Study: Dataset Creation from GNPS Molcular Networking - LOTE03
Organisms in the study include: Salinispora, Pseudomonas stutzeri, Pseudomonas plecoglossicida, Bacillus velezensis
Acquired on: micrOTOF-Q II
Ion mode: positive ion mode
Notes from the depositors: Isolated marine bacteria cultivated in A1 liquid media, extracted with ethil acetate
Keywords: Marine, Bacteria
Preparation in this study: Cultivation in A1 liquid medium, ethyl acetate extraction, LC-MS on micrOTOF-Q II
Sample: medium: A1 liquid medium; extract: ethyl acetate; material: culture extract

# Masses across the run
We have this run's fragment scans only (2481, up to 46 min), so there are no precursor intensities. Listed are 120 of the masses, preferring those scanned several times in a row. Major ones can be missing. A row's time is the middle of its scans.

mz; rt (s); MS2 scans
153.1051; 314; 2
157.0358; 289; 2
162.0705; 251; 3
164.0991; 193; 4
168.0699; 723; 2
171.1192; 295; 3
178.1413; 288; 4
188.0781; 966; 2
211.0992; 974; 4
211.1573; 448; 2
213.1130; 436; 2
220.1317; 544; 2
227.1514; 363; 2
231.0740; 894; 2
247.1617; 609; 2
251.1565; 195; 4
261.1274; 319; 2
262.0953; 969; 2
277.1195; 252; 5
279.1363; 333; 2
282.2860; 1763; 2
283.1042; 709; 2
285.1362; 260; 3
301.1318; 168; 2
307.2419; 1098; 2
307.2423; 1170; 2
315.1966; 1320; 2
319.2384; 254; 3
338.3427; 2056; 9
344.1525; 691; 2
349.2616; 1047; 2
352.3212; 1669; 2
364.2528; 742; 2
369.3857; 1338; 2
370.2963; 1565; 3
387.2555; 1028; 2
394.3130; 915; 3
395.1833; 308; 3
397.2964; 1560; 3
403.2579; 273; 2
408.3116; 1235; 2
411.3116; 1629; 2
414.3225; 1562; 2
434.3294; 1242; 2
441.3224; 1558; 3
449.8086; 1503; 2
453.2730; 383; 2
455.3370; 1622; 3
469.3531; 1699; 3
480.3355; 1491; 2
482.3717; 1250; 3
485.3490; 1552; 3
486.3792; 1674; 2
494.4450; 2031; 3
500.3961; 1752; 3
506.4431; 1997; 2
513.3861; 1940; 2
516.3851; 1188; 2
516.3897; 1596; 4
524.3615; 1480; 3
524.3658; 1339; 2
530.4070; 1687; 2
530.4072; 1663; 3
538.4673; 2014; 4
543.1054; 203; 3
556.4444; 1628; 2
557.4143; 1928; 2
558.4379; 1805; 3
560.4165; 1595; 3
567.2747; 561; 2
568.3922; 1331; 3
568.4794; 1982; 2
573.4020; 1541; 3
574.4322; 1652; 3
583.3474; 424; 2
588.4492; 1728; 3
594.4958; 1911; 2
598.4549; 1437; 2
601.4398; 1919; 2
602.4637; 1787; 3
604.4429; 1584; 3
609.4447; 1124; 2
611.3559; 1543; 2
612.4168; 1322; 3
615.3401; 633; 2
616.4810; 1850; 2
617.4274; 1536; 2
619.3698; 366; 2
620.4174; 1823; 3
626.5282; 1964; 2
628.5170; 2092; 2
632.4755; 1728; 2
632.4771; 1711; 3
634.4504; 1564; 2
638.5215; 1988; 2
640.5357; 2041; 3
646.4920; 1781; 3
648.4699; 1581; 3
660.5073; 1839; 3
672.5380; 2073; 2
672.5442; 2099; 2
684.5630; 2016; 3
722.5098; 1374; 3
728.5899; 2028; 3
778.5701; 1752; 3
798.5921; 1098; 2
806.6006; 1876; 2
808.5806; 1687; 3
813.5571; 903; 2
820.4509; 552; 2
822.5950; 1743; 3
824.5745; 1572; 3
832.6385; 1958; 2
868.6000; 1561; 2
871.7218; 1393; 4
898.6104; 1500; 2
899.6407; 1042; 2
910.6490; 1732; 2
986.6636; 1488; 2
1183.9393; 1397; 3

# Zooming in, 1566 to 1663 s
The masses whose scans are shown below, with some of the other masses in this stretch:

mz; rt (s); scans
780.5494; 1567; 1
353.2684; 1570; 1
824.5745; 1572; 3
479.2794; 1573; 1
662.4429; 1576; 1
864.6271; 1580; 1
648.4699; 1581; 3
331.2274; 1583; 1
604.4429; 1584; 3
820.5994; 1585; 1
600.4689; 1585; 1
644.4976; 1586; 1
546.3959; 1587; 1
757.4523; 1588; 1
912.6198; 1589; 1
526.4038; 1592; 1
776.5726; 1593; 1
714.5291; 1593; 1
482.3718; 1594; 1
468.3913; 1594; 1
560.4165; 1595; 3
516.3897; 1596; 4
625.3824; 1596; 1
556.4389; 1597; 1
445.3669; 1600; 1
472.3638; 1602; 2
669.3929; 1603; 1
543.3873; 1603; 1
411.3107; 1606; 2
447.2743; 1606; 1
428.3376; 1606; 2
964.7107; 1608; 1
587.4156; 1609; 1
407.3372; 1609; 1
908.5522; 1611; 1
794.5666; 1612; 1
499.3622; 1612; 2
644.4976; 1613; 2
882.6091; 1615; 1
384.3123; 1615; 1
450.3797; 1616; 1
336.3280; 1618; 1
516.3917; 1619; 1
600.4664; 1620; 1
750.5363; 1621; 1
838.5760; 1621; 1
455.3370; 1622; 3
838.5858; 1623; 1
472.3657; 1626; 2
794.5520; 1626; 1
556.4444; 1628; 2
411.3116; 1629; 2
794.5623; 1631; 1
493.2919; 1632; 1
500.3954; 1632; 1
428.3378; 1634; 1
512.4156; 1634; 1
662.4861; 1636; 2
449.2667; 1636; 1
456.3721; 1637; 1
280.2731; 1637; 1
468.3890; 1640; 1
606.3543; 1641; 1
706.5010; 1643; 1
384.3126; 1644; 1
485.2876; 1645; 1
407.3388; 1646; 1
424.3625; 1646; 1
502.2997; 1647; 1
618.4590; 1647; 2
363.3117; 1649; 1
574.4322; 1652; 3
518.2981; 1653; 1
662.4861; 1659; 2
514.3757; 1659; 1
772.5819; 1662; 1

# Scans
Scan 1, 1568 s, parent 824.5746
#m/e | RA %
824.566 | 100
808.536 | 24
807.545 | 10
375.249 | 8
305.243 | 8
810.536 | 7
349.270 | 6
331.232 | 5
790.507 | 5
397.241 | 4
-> Precursor loses NH3 to 807.545. No formula scored well. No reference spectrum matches.

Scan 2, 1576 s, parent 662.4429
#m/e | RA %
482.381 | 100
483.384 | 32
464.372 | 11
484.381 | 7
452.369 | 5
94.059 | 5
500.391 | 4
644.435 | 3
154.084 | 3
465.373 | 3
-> Precursor loses C6H12O6 to 482.381. Ranked ion formulas (unconfirmed): C36H60N3O8+ 0.40; C39H61NNaO6+ 0.08. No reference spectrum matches.

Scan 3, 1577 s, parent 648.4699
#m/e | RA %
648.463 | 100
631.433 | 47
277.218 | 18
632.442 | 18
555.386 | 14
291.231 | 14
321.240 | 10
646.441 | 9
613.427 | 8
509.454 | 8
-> Ion formula C34H66NO10+; adduct and structure open. A better scan would help confirm this.
Peak formulas, by exact mass:
- 277.218: C18H29O2+
- 291.231: C19H31O2+
- 321.240: C20H33O3+
- 509.454: C32H61O4+ loss of C2H5NO6
- 555.386: C31H55O8+
- 613.427: C34H61O9+ loss of H2O + NH3
- 632.442: C33H62NO10+ loss of CH4
- 648.463: C34H66NO10+ precursor

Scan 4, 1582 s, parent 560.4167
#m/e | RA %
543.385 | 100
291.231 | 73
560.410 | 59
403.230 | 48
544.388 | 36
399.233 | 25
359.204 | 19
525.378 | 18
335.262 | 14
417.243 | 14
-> Ion formula C30H58NO8+; adduct and structure open.
Peak formulas, by exact mass:
- 291.231: C19H31O2+
- 359.204: C18H31O7+
- 403.230: C20H35O8+ loss of C10H23N
- 525.378: C30H53O7+ loss of H2O + NH3
- 543.385: C30H55O8+ loss of NH3

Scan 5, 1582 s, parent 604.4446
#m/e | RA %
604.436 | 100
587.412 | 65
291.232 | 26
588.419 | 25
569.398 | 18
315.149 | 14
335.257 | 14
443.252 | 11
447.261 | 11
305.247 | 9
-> Ion C32H62NO9+, likely [M+NH4]+ of C32H58O9; structure open. A better scan would help confirm this.
Peak formulas, by exact mass:
- 291.232: C19H31O2+
- 305.247: C20H33O2+
- 447.261: C22H39O9+ loss of C10H23N
- 587.412: C32H59O9+ loss of NH3
- 604.436: C32H62NO9+ precursor

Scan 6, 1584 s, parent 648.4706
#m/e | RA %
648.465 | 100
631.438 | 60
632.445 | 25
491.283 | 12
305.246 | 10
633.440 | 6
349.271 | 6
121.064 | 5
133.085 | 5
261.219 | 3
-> Ion formula C34H66NO10+; adduct and structure open.
Peak formulas, by exact mass:
- 121.064: C8H9O+
- 261.219: C18H29O+
- 305.246: C20H33O2+
- 349.271: C22H37O3+
- 491.283: C24H43O10+ loss of C10H23N
- 631.438: C34H63O10+ loss of NH3
- 632.445: C33H62NO10+ loss of CH4
- 648.465: C34H66NO10+ precursor

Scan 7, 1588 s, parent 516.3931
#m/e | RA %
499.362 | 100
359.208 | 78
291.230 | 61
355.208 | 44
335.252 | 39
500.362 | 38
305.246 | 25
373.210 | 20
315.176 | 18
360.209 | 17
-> Ion formula probably C28H54NO7+.

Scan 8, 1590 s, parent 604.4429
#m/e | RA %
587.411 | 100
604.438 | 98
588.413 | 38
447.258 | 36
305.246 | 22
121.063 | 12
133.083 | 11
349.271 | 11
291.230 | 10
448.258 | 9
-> Ion formula probably C32H62NO9+.
Peak formulas, by exact mass:
- 121.063: C8H9O+
- 291.230: C19H31O2+
- 305.246: C20H33O2+
- 447.258: C22H39O9+ loss of C10H23N
- 448.258: C21H38NO9+ loss of C11H24
- 587.411: C32H59O9+ loss of NH3
- 604.438: C32H62NO9+ precursor

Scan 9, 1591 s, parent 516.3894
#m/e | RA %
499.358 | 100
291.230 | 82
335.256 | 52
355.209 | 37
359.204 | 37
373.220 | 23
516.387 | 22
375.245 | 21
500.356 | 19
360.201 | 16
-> Ion C28H54NO7+, likely [M+NH4]+ of C28H50O7; structure open.

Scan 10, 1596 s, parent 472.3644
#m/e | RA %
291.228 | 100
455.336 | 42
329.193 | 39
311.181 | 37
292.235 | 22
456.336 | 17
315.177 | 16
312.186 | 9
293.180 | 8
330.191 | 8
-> Ion C26H50NO6+, likely [M+NH4]+ of C26H46O6; structure open. Some main peaks are unassigned, so the spectrum may be mixed.

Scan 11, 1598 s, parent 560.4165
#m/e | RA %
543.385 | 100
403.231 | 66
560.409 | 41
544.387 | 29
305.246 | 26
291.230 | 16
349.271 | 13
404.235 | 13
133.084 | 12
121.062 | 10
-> Ion C30H58NO8+, likely [M+NH4]+ of C30H54O8; structure open.
Peak formulas, by exact mass:
- 291.230: C19H31O2+
- 305.246: C20H33O2+
- 403.231: C20H35O8+ loss of C10H23N
- 543.385: C30H55O8+ loss of NH3

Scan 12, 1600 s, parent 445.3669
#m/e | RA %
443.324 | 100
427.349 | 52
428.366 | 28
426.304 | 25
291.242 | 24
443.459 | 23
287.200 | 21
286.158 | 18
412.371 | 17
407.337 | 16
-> Ion formula probably C24H49N2O5+. Another ion of the same compound would help confirm this. Some main peaks are unassigned, so the spectrum may be mixed.

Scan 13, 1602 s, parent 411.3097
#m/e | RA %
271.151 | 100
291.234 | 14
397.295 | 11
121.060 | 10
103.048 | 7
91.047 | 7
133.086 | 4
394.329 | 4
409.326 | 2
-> Ion formula probably C24H43O5+. Another ion of the same compound would help confirm this.
Peak formulas, by exact mass:
- 271.151: C14H23O5+ loss of C10H20
- 291.234: C19H31O2+ loss of C5H12O3
- 397.295: C23H41O5+ loss of CH2

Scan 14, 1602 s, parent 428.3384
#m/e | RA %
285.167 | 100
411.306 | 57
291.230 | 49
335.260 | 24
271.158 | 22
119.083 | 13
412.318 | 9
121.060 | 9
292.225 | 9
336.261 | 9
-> Ion C24H46NO5+, likely [M+NH4]+ of C24H42O5; structure open.
Peak formulas, by exact mass:
- 271.158: C14H23O5+ loss of C10H23N
- 285.167: C15H25O5+ loss of C9H21N
- 335.260: C21H35O3+

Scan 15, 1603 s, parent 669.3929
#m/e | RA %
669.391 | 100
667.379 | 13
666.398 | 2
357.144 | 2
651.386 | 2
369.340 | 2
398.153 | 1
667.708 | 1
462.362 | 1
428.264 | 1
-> Precursor loses H2O to 651.386. Ranked ion formulas (unconfirmed): C41H53N2O6+ 0.13. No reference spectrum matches.

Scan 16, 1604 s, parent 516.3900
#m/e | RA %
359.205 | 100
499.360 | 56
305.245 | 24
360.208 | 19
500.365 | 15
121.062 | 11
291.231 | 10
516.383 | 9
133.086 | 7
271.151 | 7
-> Ion C28H54NO7+, likely [M+NH4]+ of C28H50O7; structure open.
Peak formulas, by exact mass:
- 359.205: C18H31O7+ loss of C10H23N
- 499.360: C28H51O7+ loss of NH3
Structure candidates for C28H50O7 [M+NH4]+, most likely first:
- 18% CCCCCCCCCCc1ccc(OCCOCCOCCOCCOCCOCCO)cc1
- 82% other

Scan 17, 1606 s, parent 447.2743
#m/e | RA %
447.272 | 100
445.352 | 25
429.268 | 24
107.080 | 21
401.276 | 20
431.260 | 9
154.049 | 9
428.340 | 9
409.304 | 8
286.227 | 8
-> No formula scored well. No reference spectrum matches.

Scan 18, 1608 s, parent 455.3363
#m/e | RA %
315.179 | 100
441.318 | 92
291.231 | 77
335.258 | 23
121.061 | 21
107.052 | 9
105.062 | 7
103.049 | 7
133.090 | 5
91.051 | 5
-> Ion formula probably C26H47O6+. Another ion of the same compound would help confirm this.
Peak formulas, by exact mass:
- 291.231: C19H31O2+ loss of C7H16O4
- 315.179: C16H27O6+ loss of C10H20
- 335.258: C21H35O3+ loss of C5H12O3
- 441.318: C25H45O6+ loss of CH2

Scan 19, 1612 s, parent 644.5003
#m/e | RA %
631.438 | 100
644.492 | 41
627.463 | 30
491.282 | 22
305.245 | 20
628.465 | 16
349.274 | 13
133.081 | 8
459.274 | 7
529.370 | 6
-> Ion formula probably C32H70NO11+. A better scan would help confirm this. Some main peaks are unassigned, so the spectrum may be mixed.

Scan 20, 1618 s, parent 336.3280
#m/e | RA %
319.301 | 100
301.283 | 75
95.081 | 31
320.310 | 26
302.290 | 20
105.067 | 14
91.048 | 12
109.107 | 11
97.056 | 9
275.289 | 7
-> Ion formula probably C22H42NO+. Some main peaks are unassigned, so the spectrum may be mixed.

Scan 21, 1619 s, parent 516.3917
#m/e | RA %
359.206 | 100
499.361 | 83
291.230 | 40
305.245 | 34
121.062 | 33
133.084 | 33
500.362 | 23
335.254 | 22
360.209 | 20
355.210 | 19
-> Ion C28H54NO7+, likely [M+NH4]+ of C28H50O7; structure open.

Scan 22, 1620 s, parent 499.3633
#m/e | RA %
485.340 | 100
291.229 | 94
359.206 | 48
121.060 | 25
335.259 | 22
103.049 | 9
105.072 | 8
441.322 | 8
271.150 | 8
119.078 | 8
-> Ion formula probably C28H51O7+. Another ion of the same compound would help confirm this.
Peak formulas, by exact mass:
- 291.229: C19H31O2+
- 335.259: C21H35O3+ loss of C7H16O4
- 359.206: C18H31O7+ loss of C10H20
- 441.322: C25H45O6+ loss of C3H6O

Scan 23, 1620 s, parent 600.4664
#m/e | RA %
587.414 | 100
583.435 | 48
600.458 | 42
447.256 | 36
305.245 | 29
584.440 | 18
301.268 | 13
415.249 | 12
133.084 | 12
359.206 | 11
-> Ion formula probably C30H66NO10+. A better scan would help confirm this. Some main peaks are unassigned, so the spectrum may be mixed.

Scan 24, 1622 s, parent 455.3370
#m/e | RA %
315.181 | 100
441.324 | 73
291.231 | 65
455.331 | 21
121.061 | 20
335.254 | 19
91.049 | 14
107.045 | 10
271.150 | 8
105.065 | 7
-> Ion formula probably C26H47O6+. Another ion of the same compound would help confirm this.
Peak formulas, by exact mass:
- 291.231: C19H31O2+ loss of C7H16O4
- 315.181: C16H27O6+ loss of C10H20
- 441.324: C25H45O6+ loss of CH2

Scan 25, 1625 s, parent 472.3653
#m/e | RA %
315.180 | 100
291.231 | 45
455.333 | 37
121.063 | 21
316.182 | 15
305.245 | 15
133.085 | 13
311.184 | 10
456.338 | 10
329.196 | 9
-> Ion C26H50NO6+, likely [M+NH4]+ of C26H46O6; structure open.
Peak formulas, by exact mass:
- 315.180: C16H27O6+ loss of C10H23N
- 329.196: C17H29O6+ loss of C9H21N
- 455.333: C26H47O6+ loss of NH3

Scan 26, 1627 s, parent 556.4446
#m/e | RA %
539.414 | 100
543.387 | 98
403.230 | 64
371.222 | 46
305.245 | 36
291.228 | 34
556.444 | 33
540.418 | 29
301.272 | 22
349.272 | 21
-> Ion formula C28H62NO9+; adduct and structure open. A better scan would help confirm this. Some main peaks are unassigned, so the spectrum may be mixed.

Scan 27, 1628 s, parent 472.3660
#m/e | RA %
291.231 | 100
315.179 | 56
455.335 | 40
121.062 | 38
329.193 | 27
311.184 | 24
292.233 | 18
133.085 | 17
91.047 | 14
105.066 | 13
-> Ion C26H50NO6+, likely [M+NH4]+ of C26H46O6; structure open. Some main peaks are unassigned, so the spectrum may be mixed.

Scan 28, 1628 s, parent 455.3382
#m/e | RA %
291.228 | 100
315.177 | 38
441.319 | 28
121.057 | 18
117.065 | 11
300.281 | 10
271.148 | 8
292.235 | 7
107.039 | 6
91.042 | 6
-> Comes out with scan 25, and the two masses fit one molecule, C26H46O6, as [M+NH4]+ there and [M+H]+ here. The ion is then C26H47O6+.

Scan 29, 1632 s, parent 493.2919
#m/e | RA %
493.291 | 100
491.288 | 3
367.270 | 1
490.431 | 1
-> Ion formula probably C26H46KO6+. Another ion of the same compound would help confirm this.

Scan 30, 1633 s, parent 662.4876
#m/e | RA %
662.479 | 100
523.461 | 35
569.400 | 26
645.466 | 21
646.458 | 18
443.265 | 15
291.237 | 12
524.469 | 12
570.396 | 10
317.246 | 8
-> Ion formula probably C35H68NO10+. A better scan would help confirm this.
Peak formulas, by exact mass:
- 317.246: C21H33O2+
- 524.469: C32H62NO4+ loss of C3H6O6
- 569.400: C32H57O8+
- 646.458: C34H64NO10+ loss of CH4
- 662.479: C35H68NO10+ precursor

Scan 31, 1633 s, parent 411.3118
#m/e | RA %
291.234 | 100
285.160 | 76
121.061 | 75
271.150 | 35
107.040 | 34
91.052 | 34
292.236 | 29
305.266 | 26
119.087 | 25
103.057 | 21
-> Ion formula probably C24H43O5+. Another ion of the same compound would help confirm this. Some main peaks are unassigned, so the spectrum may be mixed.

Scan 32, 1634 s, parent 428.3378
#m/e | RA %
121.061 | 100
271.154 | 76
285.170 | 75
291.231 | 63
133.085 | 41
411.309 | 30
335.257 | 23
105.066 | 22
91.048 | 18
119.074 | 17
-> Ion C24H46NO5+, likely [M+NH4]+ of C24H42O5; structure open.
Peak formulas, by exact mass:
- 271.154: C14H23O5+ loss of C10H23N
- 285.170: C15H25O5+ loss of C9H21N
- 335.257: C21H35O3+
- 411.309: C24H43O5+ loss of NH3

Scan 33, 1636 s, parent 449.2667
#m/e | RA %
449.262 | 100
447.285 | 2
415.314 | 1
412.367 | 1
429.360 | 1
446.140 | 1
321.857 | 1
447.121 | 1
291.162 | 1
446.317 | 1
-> Elutes with scan 32, and together they fit one molecule, C24H42O5, as [M+NH4]+ there and [M+K]+ here. The ion is then C24H42KO5+.

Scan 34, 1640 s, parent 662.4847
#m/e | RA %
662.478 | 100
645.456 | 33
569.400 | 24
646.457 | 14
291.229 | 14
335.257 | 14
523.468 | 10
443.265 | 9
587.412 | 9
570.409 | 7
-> Ion formula probably C35H68NO10+.
Peak formulas, by exact mass:
- 291.229: C19H31O2+
- 335.257: C21H35O3+
- 523.468: C33H63O4+ loss of C2H5NO6
- 569.400: C32H57O8+
- 587.412: C32H59O9+ loss of C3H9NO
- 645.456: C35H65O10+ loss of NH3

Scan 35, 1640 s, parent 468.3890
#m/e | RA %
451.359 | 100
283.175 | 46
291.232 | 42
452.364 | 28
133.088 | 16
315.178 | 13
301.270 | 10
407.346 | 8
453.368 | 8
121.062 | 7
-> Ion formula probably C24H54NO7+. A better scan would help confirm this.
Peak formulas, by exact mass:
- 283.175: C12H27O7+ loss of C12H27N
- 451.359: C24H51O7+ loss of NH3
Structure candidates for C24H50O7 [M+NH4]+, most likely first:
- 43% Hexaethylene glycol monododecyl ether, CCCCCCCCCCCCOCCOCCOCCOCCOCCOCCO
- 57% other

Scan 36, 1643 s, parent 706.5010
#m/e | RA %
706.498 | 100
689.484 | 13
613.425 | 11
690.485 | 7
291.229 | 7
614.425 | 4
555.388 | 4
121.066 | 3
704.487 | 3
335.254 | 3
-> Ranked ion formulas (unconfirmed): C37H73NO9P+ 0.16. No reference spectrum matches.

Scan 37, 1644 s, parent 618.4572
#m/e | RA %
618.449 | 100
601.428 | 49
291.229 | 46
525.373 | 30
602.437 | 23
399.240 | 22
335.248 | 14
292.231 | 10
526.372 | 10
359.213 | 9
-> Precursor loses NH3 to 601.428. No formula scored well. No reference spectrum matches.

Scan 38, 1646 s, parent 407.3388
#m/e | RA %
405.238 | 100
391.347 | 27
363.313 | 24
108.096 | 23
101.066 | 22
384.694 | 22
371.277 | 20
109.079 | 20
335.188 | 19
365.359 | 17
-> Ion formula C22H47O6+; adduct and structure open. Another ion of the same compound would help confirm this. Some main peaks are unassigned, so the spectrum may be mixed.

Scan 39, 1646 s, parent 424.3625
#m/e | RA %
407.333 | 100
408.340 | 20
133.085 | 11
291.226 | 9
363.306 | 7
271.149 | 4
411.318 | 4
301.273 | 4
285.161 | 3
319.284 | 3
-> [M+NH4]+ of C22H46O6; a weak lead is Laureth-5, CCCCCCCCCCCCOCCOCCOCCOCCOCCO or something close to it. Likely class: Organooxygen compounds.
Peak formulas, by exact mass:
- 407.333: C22H47O6+ loss of NH3

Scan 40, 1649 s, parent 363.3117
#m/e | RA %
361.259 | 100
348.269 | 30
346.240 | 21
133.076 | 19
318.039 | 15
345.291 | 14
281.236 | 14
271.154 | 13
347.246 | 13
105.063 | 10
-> Ion formula probably C20H43O5+. Another ion of the same compound would help confirm this. Some main peaks are unassigned, so the spectrum may be mixed.

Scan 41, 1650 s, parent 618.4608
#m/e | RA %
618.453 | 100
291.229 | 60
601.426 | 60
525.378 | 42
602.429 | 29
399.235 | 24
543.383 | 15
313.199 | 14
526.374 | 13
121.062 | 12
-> Ion formula probably C33H64NO9+.
Peak formulas, by exact mass:
- 291.229: C19H31O2+
- 313.199: C17H29O5+
- 525.378: C30H53O7+
- 601.426: C33H61O9+ loss of NH3
- 618.453: C33H64NO9+ precursor

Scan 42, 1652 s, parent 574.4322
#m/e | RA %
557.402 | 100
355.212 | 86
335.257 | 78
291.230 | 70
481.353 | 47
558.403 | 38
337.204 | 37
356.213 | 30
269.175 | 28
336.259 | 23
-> Ion formula probably C31H60NO8+.

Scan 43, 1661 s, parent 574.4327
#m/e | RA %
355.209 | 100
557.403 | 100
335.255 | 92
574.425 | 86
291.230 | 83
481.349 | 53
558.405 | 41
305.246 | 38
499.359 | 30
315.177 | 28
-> Precursor loses NH3 to 557.403. No formula scored well. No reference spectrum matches.

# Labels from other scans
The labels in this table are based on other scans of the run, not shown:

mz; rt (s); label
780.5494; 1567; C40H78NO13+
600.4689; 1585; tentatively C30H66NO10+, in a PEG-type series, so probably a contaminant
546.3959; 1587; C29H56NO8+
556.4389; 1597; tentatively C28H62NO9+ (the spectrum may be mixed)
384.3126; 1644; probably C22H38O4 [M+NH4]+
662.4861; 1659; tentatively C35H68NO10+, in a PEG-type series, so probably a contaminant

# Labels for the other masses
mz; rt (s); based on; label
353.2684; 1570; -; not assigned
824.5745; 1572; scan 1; not assigned
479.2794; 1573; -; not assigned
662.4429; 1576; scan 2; not assigned
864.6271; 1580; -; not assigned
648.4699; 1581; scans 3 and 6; probably C34H66NO10+, in a PEG-type series, so probably a contaminant
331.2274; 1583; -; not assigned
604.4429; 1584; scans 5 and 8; probably C32H58O9 [M+NH4]+, in a PEG-type series, so probably a contaminant
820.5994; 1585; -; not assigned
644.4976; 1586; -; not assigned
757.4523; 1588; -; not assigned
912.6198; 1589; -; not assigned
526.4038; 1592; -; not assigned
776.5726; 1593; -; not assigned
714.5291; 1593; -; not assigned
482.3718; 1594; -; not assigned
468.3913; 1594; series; likely a PEG-type polymer or detergent, one of a series with steps of C2H4O
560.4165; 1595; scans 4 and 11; probably C30H54O8 [M+NH4]+, in a PEG-type series, so probably a contaminant
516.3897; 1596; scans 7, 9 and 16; probably C28H50O7 [M+NH4]+, in a PEG-type series, so probably a contaminant
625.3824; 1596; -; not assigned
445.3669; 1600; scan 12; tentatively C24H49N2O5+ (the spectrum may be mixed)
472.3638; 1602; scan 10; probably C26H46O6 [M+NH4]+ (the spectrum may be mixed), in a PEG-type series, so probably a contaminant
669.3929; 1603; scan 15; not assigned
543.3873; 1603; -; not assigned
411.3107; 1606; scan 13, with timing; probably [M+H]+ of the molecule that gives 428.3376 (C24H42O5), in a PEG-type series, so probably a contaminant
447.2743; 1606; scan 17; not assigned
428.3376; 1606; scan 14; probably C24H42O5 [M+NH4]+, in a PEG-type series, so probably a contaminant
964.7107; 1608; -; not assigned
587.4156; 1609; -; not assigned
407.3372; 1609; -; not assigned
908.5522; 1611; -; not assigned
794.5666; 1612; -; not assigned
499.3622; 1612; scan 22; tentatively C28H51O7+
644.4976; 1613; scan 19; tentatively C32H70NO11+ (the spectrum may be mixed), in a PEG-type series, so probably a contaminant
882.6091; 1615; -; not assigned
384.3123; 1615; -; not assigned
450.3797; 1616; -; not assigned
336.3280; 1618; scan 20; tentatively C22H42NO+ (the spectrum may be mixed)
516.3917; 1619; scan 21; probably C28H50O7 [M+NH4]+
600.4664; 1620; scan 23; tentatively C30H66NO10+ (the spectrum may be mixed)
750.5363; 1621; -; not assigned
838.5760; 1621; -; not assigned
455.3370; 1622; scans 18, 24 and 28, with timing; probably [M+H]+ of the molecule that gives 472.3657 (C26H46O6), in a PEG-type series, so probably a contaminant
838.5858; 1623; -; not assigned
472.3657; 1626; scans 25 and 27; probably C26H46O6 [M+NH4]+, in a PEG-type series, so probably a contaminant
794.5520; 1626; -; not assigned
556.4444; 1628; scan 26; probably C28H62NO9+ (the spectrum may be mixed), in a PEG-type series, so probably a contaminant
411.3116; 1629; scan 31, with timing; probably [M+H]+ of the molecule that gives 428.3378 (C24H42O5), in a PEG-type series, so probably a contaminant
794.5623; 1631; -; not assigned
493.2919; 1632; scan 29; tentatively C26H46KO6+
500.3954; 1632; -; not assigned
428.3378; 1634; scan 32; probably C24H42O5 [M+NH4]+, in a PEG-type series, so probably a contaminant
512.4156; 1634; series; likely a PEG-type polymer or detergent, one of a series with steps of C2H4O
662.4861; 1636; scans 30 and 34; tentatively C35H68NO10+, in a PEG-type series, so probably a contaminant
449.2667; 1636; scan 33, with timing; probably [M+K]+ of the molecule that gives 428.3378 (C24H42O5), in a PEG-type series, so probably a contaminant
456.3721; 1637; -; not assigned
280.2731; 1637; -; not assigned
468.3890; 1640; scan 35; tentatively C24H54NO7+, in a PEG-type series, so probably a contaminant
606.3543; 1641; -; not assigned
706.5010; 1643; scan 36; not assigned
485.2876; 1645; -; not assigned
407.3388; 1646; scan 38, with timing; probably [M+H]+ of the molecule that gives 424.3625 (tentatively Laureth-5 or an isomer), usually a lab contaminant
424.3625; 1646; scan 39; tentatively Laureth-5 or an isomer, C22H46O6 [M+NH4]+, usually a lab contaminant
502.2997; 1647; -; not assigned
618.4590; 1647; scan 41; tentatively C33H64NO9+, in a PEG-type series, so probably a contaminant
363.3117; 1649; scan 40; tentatively C20H43O5+ (the spectrum may be mixed)
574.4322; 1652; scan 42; tentatively C31H60NO8+, in a PEG-type series, so probably a contaminant
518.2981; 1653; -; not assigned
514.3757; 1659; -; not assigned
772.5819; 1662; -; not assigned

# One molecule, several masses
- At 1606 s, 2 masses probably come from one molecule, C24H42O5, in a PEG-type series, so probably a contaminant: 428.3376 [M+NH4]+ and 411.3107 [M+H]+.
- At 1626 s, 2 masses probably come from one molecule, C26H46O6, in a PEG-type series, so probably a contaminant: 472.3657 [M+NH4]+ and 455.3370 [M+H]+.
- At 1634 s, 3 masses probably come from one molecule, C24H42O5, in a PEG-type series, so probably a contaminant: 428.3378 [M+NH4]+, 411.3116 [M+H]+ and 449.2667 [M+K]+.
- At 1646 s, 2 masses probably come from one molecule, tentatively Laureth-5 or an isomer (C22H46O6), usually a lab contaminant: 424.3625 [M+NH4]+ and 407.3388 [M+H]+.